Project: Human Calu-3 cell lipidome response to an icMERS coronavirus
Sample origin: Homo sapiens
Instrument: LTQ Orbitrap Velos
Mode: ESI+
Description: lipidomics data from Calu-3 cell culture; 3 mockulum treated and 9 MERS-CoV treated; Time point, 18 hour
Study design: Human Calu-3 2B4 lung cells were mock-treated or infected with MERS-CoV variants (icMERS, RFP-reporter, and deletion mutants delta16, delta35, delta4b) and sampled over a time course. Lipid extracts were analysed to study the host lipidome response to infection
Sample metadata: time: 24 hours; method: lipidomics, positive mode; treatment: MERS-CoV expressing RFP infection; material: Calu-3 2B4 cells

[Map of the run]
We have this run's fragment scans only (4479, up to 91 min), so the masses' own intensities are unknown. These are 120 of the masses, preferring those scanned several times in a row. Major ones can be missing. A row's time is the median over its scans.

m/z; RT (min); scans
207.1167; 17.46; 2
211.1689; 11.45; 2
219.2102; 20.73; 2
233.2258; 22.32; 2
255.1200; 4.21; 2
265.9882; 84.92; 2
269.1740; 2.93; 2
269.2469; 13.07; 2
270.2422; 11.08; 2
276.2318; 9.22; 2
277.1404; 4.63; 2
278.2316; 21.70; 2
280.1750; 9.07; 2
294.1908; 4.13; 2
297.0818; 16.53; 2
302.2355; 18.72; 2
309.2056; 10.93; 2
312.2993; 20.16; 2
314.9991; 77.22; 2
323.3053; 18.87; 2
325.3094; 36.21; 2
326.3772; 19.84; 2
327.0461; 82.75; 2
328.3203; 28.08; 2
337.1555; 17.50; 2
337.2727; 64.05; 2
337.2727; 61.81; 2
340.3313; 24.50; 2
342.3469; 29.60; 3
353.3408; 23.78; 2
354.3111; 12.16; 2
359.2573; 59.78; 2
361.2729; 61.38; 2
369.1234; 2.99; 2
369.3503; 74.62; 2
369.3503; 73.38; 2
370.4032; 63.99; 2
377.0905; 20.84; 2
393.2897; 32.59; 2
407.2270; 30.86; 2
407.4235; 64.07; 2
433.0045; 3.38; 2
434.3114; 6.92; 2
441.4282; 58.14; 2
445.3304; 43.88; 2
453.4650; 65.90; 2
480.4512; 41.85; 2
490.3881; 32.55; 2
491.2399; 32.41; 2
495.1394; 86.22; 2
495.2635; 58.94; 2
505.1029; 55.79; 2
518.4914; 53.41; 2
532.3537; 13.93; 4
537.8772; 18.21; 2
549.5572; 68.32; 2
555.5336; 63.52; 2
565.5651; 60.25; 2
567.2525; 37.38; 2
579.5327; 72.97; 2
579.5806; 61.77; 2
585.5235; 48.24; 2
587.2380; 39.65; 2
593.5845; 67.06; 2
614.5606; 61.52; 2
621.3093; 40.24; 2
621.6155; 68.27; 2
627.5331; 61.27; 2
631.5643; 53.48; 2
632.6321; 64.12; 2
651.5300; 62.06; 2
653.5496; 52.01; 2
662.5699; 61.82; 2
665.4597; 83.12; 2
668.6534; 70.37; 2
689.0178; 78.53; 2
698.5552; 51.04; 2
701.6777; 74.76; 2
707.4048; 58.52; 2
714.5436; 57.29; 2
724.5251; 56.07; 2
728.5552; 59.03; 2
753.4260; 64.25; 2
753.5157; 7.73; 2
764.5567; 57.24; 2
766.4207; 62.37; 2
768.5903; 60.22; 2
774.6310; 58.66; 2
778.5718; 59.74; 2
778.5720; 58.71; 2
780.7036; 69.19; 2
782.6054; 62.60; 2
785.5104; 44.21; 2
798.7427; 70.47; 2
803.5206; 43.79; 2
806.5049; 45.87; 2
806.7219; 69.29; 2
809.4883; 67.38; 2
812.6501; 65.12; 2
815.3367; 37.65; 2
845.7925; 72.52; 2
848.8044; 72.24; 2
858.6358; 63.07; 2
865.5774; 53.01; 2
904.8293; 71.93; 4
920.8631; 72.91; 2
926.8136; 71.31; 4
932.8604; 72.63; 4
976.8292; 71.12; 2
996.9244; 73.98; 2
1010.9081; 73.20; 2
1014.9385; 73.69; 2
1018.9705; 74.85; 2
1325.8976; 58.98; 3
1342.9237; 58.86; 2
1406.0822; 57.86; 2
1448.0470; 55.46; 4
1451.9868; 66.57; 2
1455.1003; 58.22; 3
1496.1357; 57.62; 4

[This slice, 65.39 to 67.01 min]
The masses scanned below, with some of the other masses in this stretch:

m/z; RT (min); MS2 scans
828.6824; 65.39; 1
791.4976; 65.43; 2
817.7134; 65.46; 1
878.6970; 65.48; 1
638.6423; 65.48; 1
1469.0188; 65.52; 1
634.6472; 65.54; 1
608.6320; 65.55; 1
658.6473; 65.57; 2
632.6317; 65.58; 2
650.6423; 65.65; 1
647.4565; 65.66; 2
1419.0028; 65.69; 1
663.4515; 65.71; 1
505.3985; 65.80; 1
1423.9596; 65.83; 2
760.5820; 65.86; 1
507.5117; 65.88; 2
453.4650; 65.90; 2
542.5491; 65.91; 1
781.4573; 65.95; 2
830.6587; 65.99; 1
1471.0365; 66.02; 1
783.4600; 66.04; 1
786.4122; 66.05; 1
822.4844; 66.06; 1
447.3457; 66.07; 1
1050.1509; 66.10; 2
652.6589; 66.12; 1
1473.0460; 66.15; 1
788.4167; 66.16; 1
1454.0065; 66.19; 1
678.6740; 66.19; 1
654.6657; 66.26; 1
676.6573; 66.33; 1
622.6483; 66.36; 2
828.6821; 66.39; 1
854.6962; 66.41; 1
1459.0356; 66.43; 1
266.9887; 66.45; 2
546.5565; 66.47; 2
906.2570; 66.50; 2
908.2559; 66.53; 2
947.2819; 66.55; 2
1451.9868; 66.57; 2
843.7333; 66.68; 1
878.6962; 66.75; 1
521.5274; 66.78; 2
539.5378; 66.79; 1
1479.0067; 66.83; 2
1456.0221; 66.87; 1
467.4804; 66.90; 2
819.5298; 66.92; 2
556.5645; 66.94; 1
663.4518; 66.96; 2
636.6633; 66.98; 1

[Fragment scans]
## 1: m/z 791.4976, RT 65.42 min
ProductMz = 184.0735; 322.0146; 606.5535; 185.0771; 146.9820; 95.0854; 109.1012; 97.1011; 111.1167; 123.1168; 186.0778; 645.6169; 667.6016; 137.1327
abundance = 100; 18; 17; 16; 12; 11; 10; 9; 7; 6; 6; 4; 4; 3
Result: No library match. Formula: undetermined. Small ions: 123.1168 C9H15+, 111.1167 C8H15+, 109.1012 C8H13+, 97.1011 C7H13+, 95.0854 C7H11+.

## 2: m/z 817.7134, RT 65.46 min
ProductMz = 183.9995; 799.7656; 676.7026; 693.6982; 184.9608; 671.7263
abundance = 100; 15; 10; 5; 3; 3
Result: Best ion formula, uncertain: C47H98N2O6P+. This ion alone may not settle the call.

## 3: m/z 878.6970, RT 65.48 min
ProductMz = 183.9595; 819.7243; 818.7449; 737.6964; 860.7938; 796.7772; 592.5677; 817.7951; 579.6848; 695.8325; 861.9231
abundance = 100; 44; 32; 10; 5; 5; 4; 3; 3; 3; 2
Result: Best ion formula, uncertain: C52H97NO7P+. This scan alone may not settle the call. Some main peaks are unassigned, so the spectrum may be mixed.

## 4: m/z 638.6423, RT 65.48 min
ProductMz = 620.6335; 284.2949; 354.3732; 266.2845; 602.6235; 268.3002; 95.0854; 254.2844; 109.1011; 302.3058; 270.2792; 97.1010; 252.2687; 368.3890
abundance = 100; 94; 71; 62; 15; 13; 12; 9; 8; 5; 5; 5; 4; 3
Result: Assigned product ions: 620.6335 C41H82NO2+, 354.3732 C23H48NO+, 284.2949 C18H38NO+. Likely the lipid Cer 41:0;O2 (C41H83NO3, [M+H]+).

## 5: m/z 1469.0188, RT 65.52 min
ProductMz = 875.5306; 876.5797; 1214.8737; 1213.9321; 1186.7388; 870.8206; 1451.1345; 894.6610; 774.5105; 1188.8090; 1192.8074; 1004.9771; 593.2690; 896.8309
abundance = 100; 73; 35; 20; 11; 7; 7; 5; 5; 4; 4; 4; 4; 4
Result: Best ion formula, uncertain: C81H148NO17P2+.

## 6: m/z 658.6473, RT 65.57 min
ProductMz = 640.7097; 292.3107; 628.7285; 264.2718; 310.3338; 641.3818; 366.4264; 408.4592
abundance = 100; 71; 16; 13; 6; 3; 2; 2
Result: The ion is C44H84NO2+. This scan alone may not settle the call.

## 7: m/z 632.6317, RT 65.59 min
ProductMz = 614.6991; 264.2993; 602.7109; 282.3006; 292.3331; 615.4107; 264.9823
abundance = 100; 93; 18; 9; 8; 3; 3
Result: The ion is C42H82NO2+. This scan alone may not settle the call. Some main peaks are unassigned, so the spectrum may be mixed.

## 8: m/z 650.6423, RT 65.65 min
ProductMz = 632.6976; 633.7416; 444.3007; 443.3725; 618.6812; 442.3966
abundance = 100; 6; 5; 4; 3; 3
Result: Best ion formula, uncertain: C42H84NO3+. This scan alone may not settle the call.

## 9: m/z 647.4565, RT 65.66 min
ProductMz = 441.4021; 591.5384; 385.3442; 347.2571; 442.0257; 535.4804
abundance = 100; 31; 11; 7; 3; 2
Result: The ion is C42H64O3P+. This scan alone may not settle the call.

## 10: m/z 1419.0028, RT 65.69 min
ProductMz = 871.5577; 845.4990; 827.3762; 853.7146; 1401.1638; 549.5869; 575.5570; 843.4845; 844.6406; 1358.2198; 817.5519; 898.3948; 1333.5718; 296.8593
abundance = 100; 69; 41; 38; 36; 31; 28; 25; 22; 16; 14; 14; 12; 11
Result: Best ion formula, uncertain: C77H146NO17P2+. This scan alone may not settle the call. Some main peaks are unassigned, so the spectrum may be mixed.

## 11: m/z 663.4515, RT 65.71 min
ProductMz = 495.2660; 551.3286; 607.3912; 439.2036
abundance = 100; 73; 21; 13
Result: Fragments: 607.3912 C38H56O4P+, 551.3286 C34H48O4P+, 495.2660 C30H40O4P+. Likely Tris(2,4-di-tert-butylphenyl)phosphate, CC(C)(C)c1ccc(OP(=O)(Oc2ccc(C(C)(C)C)cc2C(C)(C)C)Oc2ccc(C(C)(C)C)cc2C(C)(C)C)c(C(C)(C)C)c1 or a close isomer (C42H63O4P, [M+H]+).
Ranked candidates for C42H63O4P [M+H]+:
Tris(2,4-di-tert-butylphenyl)phosphate, CC(C)(C)c1ccc(OP(=O)(Oc2ccc(C(C)(C)C)cc2C(C)(C)C)Oc2ccc(C(C)(C)C)cc2C(C)(C)C)c(C(C)(C)C)c1: 0.40
tris(3,5-ditert-butylphenyl) phosphate, CC(C)(C)c1cc(OP(=O)(Oc2cc(C(C)(C)C)cc(C(C)(C)C)c2)Oc2cc(C(C)(C)C)cc(C(C)(C)C)c2)cc(C(C)(C)C)c1: 0.04
something else: 0.56

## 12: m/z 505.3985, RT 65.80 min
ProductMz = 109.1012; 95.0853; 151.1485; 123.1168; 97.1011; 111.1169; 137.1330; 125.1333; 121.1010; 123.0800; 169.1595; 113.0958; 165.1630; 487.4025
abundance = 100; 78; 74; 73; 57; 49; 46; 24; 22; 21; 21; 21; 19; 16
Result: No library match. Candidate ion formulas, none certain: C30H53N2O4+, score 0.74. The first would be C30H52N2O4 as [M+H]+. Assuming C30H53N2O4+: fragments: 109.1012 C8H13+, 95.0853 C7H11+.

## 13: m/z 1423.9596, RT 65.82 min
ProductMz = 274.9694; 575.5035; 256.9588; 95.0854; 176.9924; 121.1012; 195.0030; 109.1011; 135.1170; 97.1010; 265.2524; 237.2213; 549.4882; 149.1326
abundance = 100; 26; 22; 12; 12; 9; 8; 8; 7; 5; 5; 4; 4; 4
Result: A weak lead: CL 68:4, C77H142O17P2, [M+Na]+.

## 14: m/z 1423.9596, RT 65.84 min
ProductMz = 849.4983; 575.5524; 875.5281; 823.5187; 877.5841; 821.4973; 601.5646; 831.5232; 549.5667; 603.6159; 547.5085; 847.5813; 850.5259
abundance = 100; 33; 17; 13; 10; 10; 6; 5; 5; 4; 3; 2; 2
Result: Best ion formula, uncertain: C77H142NaO17P2+. This scan alone may not settle the call. Some main peaks are unassigned, so the spectrum may be mixed.

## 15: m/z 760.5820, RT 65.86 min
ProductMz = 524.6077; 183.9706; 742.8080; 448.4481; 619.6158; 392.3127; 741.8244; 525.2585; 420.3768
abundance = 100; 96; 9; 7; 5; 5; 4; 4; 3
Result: Best ion formula, uncertain: C42H83NO8P+. This scan alone may not settle the call.

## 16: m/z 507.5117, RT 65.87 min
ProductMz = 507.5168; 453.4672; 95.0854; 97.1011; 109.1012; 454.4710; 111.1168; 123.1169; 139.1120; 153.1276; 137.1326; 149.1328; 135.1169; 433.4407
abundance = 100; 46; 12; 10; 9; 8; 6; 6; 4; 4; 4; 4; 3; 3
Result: Assigned ions: 453.4672 C30H61O2+, 123.1169 C9H15+, 111.1168 C8H15+, 109.1012 C8H13+, 97.1011 C7H13+, 95.0854 C7H11+. Best ion formula, uncertain: C34H67O2+.

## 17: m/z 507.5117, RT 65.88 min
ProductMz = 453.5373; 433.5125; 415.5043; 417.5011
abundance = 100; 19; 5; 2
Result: Best ion formula, uncertain: C34H67O2+. This scan alone may not settle the call. Some main peaks are unassigned, so the spectrum may be mixed.

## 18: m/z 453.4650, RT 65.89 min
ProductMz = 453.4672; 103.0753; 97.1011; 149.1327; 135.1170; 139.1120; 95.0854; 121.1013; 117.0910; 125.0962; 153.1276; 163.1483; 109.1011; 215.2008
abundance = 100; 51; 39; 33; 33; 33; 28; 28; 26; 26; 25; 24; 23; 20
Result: Fragment formulas: 103.0753 C5H11O2+, 97.1011 C7H13+. Tentatively methyl nonacosanoate, CCCCCCCCCCCCCCCCCCCCCCCCCCCCC(=O)OC or a related isomer (C30H60O2, [M+H]+). Likely class: Fatty Acyls.
Ranked candidates for C30H60O2 [M+H]+:
methyl nonacosanoate, CCCCCCCCCCCCCCCCCCCCCCCCCCCCC(=O)OC: 0.37
ethyl octacosanoate, CCCCCCCCCCCCCCCCCCCCCCCCCCCC(=O)OCC: 0.06
Octyl docosanoate, CCCCCCCCCCCCCCCCCCCCCC(=O)OCCCCCCCC: 0.04
something else: 0.53

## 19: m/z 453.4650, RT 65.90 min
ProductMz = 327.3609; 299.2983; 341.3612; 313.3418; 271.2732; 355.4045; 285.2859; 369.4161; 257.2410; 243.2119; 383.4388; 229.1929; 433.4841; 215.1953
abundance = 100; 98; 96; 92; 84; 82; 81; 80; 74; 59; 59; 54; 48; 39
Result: Best ion formula, uncertain: C30H61O2+. Some main peaks are unassigned, so the spectrum may be mixed.

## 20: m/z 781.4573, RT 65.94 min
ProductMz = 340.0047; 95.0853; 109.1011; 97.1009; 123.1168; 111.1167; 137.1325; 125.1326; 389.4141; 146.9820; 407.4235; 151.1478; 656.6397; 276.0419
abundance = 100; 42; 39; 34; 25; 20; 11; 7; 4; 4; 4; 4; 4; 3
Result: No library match. Formula: undetermined. Small ions: 123.1168 C9H15+, 111.1167 C8H15+, 109.1011 C8H13+, 97.1009 C7H13+, 95.0853 C7H11+.

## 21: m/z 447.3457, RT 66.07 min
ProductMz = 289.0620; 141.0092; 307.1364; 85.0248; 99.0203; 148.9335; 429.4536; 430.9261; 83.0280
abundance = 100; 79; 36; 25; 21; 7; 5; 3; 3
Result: Best ion formula, uncertain: C28H47O4+. This scan alone may not settle the call. Some main peaks are unassigned, so the spectrum may be mixed.

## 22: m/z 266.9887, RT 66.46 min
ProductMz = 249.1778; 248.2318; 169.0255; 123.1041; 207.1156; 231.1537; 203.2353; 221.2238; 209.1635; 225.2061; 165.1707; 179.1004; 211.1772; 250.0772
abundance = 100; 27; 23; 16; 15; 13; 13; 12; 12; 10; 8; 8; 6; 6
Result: Likely inorganic or metal-containing ion. This scan alone may not settle the call.

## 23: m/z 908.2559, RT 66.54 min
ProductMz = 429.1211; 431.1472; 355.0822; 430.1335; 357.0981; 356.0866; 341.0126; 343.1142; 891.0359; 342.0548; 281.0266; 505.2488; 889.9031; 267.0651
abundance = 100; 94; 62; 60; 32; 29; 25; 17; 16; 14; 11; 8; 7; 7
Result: Likely siloxane background ion. This scan alone may not settle the call.

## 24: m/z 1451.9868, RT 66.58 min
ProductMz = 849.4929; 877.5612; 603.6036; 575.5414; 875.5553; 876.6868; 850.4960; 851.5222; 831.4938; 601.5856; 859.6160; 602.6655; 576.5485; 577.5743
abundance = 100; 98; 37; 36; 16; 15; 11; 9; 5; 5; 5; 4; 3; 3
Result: Best ion formula, uncertain: C79H146NaO17P2+. This scan alone may not settle the call. Some main peaks are unassigned, so the spectrum may be mixed.

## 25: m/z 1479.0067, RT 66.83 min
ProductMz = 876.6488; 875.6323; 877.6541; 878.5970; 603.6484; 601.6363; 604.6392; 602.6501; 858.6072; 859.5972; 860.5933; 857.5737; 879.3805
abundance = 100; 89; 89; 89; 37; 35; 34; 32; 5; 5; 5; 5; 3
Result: Best ion formula, uncertain: C81H148NaO17P2+. What was isolated is the M+1 isotope of that ion.

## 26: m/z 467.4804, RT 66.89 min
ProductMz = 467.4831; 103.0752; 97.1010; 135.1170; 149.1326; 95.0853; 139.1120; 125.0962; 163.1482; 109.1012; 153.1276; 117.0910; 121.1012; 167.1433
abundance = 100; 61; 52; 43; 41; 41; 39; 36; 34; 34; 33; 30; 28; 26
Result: Fragments: 149.1326 C11H17+, 135.1170 C10H15+, 103.0752 C5H11O2+, 97.1010 C7H13+. C31H63O2+; most likely C31H62O2 as [M+H]+. No structure assigned. Likely class: Fatty Acyls.
Ranked candidates for C31H62O2 [M+H]+:
Methyl triacontanoate, CCCCCCCCCCCCCCCCCCCCCCCCCCCCCC(=O)OC: 0.12
something else: 0.88

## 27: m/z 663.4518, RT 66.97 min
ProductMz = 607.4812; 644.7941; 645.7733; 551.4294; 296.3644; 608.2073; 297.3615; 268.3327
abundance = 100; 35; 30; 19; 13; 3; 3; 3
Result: The ion is C42H64O4P+. This scan alone may not settle the call. Some main peaks are unassigned, so the spectrum may be mixed.

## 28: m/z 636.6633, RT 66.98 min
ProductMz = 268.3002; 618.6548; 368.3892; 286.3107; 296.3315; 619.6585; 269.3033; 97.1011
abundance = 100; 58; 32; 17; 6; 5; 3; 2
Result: Fragments: 618.6548 C42H84NO+, 268.3002 C18H38N+. Tentatively N-[(2S,3R)-3-hydroxyoctadecan-2-yl]tetracosanamide, CCCCCCCCCCCCCCCCCCCCCCCC(=O)NC(C)C(O)CCCCCCCCCCCCCCC or a related isomer (C42H85NO2, [M+H]+).

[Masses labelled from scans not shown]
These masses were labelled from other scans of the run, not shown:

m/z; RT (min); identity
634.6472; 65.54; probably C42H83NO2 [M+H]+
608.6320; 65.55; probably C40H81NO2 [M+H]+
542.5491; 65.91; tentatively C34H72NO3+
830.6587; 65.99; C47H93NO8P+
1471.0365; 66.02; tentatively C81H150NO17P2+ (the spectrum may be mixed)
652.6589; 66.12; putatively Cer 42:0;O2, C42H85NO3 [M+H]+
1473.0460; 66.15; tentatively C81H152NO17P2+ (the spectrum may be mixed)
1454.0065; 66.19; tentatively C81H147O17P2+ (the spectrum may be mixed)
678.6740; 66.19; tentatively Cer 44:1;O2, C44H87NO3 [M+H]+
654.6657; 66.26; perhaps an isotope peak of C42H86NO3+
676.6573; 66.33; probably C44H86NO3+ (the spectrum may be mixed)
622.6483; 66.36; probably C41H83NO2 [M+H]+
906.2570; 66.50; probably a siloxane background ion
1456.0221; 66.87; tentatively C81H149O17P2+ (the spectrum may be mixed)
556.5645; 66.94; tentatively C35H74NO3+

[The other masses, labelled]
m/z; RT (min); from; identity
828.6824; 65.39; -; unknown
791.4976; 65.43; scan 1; unknown
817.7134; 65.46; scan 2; tentatively C47H98N2O6P+
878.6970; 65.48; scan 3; tentatively C52H97NO7P+ (the spectrum may be mixed)
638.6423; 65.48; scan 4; likely Cer 41:0;O2, C41H83NO3 [M+H]+
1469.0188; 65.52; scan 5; tentatively C81H148NO17P2+
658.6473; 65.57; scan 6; probably C44H84NO2+
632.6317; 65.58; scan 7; probably C42H82NO2+ (the spectrum may be mixed)
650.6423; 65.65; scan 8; tentatively C42H84NO3+
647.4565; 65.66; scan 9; probably C42H64O3P+
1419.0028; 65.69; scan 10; tentatively C77H146NO17P2+ (the spectrum may be mixed)
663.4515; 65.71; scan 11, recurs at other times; likely Tris(2,4-di-tert-butylphenyl)phosphate or an isomer, C42H63O4P [M+H]+, usually a lab contaminant (perhaps background, or a peak's tail)
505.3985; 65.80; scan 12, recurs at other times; unknown (perhaps background, or a peak's tail)
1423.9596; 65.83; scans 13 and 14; tentatively CL 68:4, C77H142O17P2 [M+Na]+
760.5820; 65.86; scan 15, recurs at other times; tentatively C42H83NO8P+ (perhaps background, or a peak's tail)
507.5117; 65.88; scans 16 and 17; tentatively C34H67O2+
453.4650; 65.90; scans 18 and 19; tentatively methyl nonacosanoate or an isomer, C30H60O2 [M+H]+
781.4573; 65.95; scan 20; unknown
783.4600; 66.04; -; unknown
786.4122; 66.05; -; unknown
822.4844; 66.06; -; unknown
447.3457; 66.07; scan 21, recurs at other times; tentatively C28H47O4+ (the spectrum may be mixed) (perhaps background, or a peak's tail)
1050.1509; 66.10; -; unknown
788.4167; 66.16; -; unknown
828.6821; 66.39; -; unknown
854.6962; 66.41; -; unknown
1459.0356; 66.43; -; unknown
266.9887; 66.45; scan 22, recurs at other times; probably an inorganic or metal-containing ion (perhaps background, or a peak's tail)
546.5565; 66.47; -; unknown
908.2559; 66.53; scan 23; probably a siloxane background ion
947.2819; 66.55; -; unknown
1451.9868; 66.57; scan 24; tentatively C79H146NaO17P2+ (the spectrum may be mixed)
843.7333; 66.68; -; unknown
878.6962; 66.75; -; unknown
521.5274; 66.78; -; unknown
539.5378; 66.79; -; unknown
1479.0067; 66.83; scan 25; perhaps an isotope peak of C81H148NaO17P2+
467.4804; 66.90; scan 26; probably C31H62O2 [M+H]+
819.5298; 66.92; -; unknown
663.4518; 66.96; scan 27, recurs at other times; probably C42H64O4P+ (the spectrum may be mixed) (perhaps background, or a peak's tail)
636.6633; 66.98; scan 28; tentatively N-[(2S,3R)-3-hydroxyoctadecan-2-yl]tetracosanamide or an isomer, C42H85NO2 [M+H]+